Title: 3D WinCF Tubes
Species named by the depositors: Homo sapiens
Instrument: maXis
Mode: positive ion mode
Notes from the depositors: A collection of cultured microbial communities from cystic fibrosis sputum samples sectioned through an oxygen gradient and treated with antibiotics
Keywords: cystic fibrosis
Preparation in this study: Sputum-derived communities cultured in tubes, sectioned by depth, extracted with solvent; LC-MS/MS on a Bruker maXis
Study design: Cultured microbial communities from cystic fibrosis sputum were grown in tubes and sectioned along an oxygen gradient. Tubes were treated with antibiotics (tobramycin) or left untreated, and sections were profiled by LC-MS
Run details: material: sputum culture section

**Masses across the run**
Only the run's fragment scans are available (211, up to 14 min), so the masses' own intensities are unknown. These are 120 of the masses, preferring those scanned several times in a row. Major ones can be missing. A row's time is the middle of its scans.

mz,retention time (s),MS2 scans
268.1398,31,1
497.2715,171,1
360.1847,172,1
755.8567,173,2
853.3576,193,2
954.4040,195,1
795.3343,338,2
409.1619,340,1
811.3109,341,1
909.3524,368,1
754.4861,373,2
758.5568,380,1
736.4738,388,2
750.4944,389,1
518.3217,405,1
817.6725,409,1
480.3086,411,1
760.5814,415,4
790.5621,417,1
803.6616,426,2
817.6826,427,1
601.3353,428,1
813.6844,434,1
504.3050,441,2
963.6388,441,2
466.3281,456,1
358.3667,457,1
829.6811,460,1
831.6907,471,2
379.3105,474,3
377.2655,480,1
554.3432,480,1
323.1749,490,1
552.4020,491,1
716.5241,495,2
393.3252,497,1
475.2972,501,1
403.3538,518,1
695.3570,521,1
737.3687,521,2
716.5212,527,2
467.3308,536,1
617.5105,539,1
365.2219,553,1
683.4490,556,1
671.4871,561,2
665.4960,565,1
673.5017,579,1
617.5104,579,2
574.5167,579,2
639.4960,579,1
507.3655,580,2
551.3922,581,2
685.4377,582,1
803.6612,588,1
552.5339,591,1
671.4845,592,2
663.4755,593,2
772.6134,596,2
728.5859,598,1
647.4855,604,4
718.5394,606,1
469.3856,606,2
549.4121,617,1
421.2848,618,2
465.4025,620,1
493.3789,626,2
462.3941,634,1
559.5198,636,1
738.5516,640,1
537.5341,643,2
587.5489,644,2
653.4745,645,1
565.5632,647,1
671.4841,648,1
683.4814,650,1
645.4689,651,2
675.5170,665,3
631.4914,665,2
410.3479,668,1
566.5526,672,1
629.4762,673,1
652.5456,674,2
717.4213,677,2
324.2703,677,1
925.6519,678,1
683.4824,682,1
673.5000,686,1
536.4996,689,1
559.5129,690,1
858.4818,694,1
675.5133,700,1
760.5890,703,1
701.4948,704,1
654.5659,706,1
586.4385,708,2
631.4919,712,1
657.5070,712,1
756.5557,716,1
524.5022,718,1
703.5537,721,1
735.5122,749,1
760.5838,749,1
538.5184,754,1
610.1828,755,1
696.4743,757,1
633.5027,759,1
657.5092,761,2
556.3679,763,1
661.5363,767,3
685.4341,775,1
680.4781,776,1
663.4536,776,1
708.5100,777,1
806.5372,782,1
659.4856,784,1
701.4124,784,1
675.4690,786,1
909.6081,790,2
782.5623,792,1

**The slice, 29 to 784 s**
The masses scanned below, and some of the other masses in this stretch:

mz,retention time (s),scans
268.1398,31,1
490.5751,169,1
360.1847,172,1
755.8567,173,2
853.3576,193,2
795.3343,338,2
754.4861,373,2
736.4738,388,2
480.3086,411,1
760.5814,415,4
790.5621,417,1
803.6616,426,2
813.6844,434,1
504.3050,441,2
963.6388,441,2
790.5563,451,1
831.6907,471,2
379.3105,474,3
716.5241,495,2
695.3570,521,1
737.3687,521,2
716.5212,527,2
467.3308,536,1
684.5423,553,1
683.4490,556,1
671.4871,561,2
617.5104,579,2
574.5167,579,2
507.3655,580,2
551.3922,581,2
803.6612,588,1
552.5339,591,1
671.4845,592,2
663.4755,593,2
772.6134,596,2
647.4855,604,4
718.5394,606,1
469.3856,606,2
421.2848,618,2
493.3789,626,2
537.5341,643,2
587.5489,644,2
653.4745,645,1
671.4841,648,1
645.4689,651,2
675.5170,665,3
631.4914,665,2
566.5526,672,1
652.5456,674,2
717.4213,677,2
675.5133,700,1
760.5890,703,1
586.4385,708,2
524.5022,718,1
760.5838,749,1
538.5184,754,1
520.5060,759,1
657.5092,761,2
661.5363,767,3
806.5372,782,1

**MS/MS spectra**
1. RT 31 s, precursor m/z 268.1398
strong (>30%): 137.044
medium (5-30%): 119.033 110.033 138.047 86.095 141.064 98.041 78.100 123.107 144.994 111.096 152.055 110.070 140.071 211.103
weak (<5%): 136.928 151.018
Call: Fragments with one fitting formula: 86.095 C5H12N+. No confident formula. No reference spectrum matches.

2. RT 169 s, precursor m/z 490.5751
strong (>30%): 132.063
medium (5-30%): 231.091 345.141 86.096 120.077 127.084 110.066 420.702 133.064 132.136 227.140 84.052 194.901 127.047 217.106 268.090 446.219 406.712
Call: Fragments with one fitting formula: 86.096 C5H12N+. No confident formula. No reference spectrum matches.

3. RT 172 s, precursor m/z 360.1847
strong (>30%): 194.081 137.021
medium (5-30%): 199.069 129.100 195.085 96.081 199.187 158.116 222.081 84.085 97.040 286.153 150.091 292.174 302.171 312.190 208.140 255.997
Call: Fragments with one fitting formula: 97.040 C4H5N2O+, 96.081 C6H10N+. No confident formula. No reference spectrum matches.

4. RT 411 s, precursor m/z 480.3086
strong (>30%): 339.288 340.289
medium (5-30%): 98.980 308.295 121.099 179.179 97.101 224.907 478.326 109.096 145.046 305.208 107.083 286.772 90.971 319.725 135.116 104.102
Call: Composition C23H47NO7P+; not identified further. (p = 1.00). Likely class: Glycerophospholipids.
Peaks:
97.101: C7H13+
135.116: C10H15+
179.179: C13H23+
308.295: C20H38NO+ (loss of C3H9O6P)
339.288: C21H39O3+ (loss of C2H8NO4P)

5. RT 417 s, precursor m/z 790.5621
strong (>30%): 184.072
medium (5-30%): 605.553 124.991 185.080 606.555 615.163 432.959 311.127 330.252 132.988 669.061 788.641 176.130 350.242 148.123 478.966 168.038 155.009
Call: A weak lead: PS 36:1, C42H80NO10P, [M+H]+. This scan alone may not settle the call. (p = 0.68).
Peaks:
155.009: C3H8O5P+
184.072: C5H15NO4P+
185.080: C9H13O4+
350.242: C17H37NO4P+
605.553: C39H73O4+ (loss of C3H8NO6P)
606.555: C35H77NO4P+ (loss of C7H4O6)

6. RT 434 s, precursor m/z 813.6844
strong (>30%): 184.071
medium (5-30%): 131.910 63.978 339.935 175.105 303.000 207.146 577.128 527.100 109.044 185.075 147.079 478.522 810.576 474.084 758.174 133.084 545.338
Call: Lipid: SM 42:2;O2 (C47H93N2O6P, [M+H]+).
Peaks:
147.079: C10H11O+
184.071: C5H15NO4P+

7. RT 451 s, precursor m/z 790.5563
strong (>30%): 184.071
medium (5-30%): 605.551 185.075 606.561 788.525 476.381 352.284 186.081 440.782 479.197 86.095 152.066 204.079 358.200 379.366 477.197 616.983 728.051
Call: Probably PC 34:2;O2, C42H80NO10P, as [M+H]+. (p = 0.75).
Peaks:
86.095: C5H12N+
184.071: C5H15NO4P+
352.284: C21H38NO3+
476.381: C26H55NO4P+
605.551: C39H73O4+ (loss of C3H8NO6P)
606.561: C35H77NO4P+ (loss of C7H4O6)

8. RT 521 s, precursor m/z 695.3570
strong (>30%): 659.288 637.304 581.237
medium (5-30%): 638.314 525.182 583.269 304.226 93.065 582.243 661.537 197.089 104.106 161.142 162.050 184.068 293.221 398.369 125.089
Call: Fragments with one fitting formula: 104.106 C5H14NO+. No confident formula. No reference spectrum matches.

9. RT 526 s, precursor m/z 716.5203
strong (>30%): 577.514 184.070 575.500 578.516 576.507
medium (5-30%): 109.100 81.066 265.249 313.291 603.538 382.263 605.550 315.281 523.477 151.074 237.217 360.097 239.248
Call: Composition C39H75NO8P+; not identified further. (p = 0.98). Likely class: Glycerophospholipids.
Peaks:
109.100: C8H13+
151.074: C9H11O2+
265.249: C18H33O+
313.291: C23H37+
575.500: C37H67O4+ (loss of C2H8NO4P)
576.507: C33H71NO4P+ (loss of C6H4O4)
577.514: C37H69O4+ (loss of C2H6NO4P)

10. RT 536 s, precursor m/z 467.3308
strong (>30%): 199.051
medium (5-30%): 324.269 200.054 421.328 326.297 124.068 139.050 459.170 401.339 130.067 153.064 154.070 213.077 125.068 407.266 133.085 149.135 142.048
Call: No confident formula. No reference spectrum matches.

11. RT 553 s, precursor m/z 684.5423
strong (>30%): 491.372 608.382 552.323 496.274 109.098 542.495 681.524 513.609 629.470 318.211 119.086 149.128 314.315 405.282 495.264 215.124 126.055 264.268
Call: HexCer 18:1;O2/15:1, C39H73NO8, [M+H]+; hexosylceramide by its class-specific fragments.
Peaks:
119.086: C9H11+
126.055: C6H8NO2+
264.268: C18H34N+
405.282: C21H41O7+
542.495: C36H64NO2+

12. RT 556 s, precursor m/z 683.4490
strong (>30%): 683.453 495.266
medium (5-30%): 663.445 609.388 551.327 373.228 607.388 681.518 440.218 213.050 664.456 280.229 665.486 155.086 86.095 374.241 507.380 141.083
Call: Losses from the precursor: HF to 663.445. Fragments with one fitting formula: 155.086 C12H11+, 86.095 C5H12N+. No confident formula. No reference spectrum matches.

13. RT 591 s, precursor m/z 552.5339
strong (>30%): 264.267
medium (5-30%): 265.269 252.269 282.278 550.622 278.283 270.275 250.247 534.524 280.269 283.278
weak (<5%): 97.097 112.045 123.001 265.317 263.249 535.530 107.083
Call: [M+H]+ of Cer 18:1;O2/17:0, C35H69NO3 (rule-based lipid annotation).
Peaks:
252.269: C17H34N+
264.267: C18H34N+
278.283: C19H36N+
282.278: C18H36NO+
534.524: C35H68NO2+ (loss of H2O)

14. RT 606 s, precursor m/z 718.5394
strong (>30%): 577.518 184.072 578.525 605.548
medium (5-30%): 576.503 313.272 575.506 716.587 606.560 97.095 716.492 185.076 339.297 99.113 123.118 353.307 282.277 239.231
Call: Composition C39H77NO8P+; not identified further. (p = 1.00).
Peaks:
184.072: C5H15NO4P+
282.277: C18H36NO+
313.272: C19H37O3+
575.506: C37H67O4+
577.518: C37H69O4+ (loss of C2H8NO4P)
578.525: C33H73NO4P+ (loss of C6H4O4)

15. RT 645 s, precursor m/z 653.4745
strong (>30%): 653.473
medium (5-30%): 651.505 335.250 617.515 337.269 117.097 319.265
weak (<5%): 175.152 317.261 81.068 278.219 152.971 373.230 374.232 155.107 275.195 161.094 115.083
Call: Tentative composition C39H66NaO6+. This spectrum alone may not be enough to confirm it.

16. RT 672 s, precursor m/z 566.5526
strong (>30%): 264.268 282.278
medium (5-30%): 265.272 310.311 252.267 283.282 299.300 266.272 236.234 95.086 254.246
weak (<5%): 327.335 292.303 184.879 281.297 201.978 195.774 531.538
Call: Cer 18:1;O2/18:0, C36H71NO3, [M+H]+; ceramide by its class-specific fragments.
Peaks:
95.086: C7H11+
252.267: C17H34N+
254.246: C16H32NO+
264.268: C18H34N+
282.278: C18H36NO+
310.311: C20H40NO+

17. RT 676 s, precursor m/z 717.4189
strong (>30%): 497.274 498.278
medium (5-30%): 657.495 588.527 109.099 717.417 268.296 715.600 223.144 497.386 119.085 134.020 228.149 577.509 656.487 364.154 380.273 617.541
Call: Tentative composition C36H57N6O9+. This spectrum alone may not be enough to confirm it. (p = 0.58).
Peaks:
119.085: C9H11+
223.144: C12H19N2O2+
228.149: C14H18N3+
380.273: C17H38N3O6+
717.417: C36H57N6O9+ (precursor)

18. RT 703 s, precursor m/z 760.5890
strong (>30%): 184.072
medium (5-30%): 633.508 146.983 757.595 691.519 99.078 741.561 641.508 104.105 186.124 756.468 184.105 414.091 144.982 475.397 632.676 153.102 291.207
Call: Tentative composition C42H83NO8P+. (p = 0.58).
Peaks:
146.983: C4H4O4P+
184.072: C5H15NO4P+
291.207: C15H32O3P+
691.519: C38H76O8P+ (loss of C4H7N)

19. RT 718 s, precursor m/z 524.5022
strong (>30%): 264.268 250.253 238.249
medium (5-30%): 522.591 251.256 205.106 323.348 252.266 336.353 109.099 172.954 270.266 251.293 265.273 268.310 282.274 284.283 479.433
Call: A weak lead: Cer 33:1;O2, C33H65NO3, [M+H]+.

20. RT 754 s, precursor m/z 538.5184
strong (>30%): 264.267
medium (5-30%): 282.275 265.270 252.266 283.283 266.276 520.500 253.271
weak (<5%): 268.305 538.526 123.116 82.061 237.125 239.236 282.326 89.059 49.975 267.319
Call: Lipid: Cer 18:1;O2/16:0 (C34H67NO3, [M+H]+). Double-bond positions are not determined.
Peaks:
123.116: C9H15+
239.236: C16H31O+
252.266: C17H34N+
264.267: C18H34N+

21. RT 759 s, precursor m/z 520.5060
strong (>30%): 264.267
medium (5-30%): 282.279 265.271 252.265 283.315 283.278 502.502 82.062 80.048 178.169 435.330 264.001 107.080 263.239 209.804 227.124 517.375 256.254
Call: Appears at about the same time as scan 20, and the two masses fit one molecule, C34H67NO3, as [M+H]+ there and [M+H-H2O]+ here. Cer 18:1;O2/16:0, C34H67NO3, [M+H-H2O]+; ceramide by its class-specific fragments. Double-bond positions are not determined.
Peaks:
264.267: C18H34N+
282.279: C18H36NO+

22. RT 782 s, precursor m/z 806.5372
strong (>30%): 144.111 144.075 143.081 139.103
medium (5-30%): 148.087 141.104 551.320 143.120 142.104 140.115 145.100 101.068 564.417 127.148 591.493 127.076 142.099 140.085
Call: Fragments with one fitting formula: 144.111 C6H14N3O+, 144.075 C5H10N3O2+, 127.148 C9H19+, 127.076 C7H11O2+. No confident formula. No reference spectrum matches.

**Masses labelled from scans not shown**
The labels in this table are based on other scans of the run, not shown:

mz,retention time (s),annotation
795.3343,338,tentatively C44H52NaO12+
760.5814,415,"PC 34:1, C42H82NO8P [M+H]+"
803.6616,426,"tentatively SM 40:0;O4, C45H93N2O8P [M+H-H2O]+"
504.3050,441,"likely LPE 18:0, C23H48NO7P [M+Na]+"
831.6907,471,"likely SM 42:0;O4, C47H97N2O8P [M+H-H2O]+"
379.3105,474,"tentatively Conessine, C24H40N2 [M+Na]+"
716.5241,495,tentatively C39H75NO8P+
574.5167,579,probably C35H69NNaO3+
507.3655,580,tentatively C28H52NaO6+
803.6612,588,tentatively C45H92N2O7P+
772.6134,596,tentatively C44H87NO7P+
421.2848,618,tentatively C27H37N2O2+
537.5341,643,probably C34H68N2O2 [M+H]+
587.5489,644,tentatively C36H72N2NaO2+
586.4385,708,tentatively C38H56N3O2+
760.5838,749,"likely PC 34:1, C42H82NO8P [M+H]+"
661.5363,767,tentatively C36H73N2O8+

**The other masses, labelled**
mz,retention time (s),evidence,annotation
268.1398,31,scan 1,not assigned
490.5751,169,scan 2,not assigned
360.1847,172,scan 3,not assigned
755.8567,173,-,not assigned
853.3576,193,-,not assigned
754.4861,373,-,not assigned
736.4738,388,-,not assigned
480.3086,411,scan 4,C23H47NO7P+
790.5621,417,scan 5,"tentatively PS 36:1, C42H80NO10P [M+H]+"
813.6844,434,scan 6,"SM 42:2;O2, C47H93N2O6P [M+H]+"
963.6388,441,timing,probably [2M+H]+ of the molecule that gives 504.3050 (likely LPE 18:0)
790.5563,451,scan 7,"likely PC 34:2;O2, C42H80NO10P [M+H]+"
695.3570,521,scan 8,not assigned
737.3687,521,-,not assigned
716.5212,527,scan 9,C39H75NO8P+
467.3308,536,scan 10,not assigned
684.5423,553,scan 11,"HexCer 18:1;O2/15:1, C39H73NO8 [M+H]+"
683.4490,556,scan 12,not assigned
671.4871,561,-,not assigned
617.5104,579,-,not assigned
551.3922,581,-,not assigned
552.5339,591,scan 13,"Cer 18:1;O2/17:0, C35H69NO3 [M+H]+"
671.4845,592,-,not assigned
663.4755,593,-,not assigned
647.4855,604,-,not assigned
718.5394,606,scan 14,C39H77NO8P+
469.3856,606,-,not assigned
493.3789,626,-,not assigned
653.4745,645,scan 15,tentatively C39H66NaO6+
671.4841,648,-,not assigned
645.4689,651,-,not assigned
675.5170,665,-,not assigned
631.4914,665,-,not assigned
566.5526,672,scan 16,"Cer 18:1;O2/18:0, C36H71NO3 [M+H]+"
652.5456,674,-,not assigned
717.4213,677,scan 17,tentatively C36H57N6O9+
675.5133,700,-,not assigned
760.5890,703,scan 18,tentatively C42H83NO8P+
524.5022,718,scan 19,"tentatively Cer 33:1;O2, C33H65NO3 [M+H]+"
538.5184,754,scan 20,"Cer 18:1;O2/16:0, C34H67NO3 [M+H]+"
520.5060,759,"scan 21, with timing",probably [M+H-H2O]+ of the molecule that gives 538.5184 (Cer 18:1;O2/16:0)
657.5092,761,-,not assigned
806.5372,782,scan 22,not assigned

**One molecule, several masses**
- At 441 s, 2 masses probably come from one molecule, likely LPE 18:0 (C23H48NO7P): 504.3050 [M+Na]+ and 963.6388 [2M+H]+.
- At 754 s, 2 masses probably come from one molecule, Cer 18:1;O2/16:0 (C34H67NO3): 538.5184 [M+H]+ and 520.5060 [M+H-H2O]+.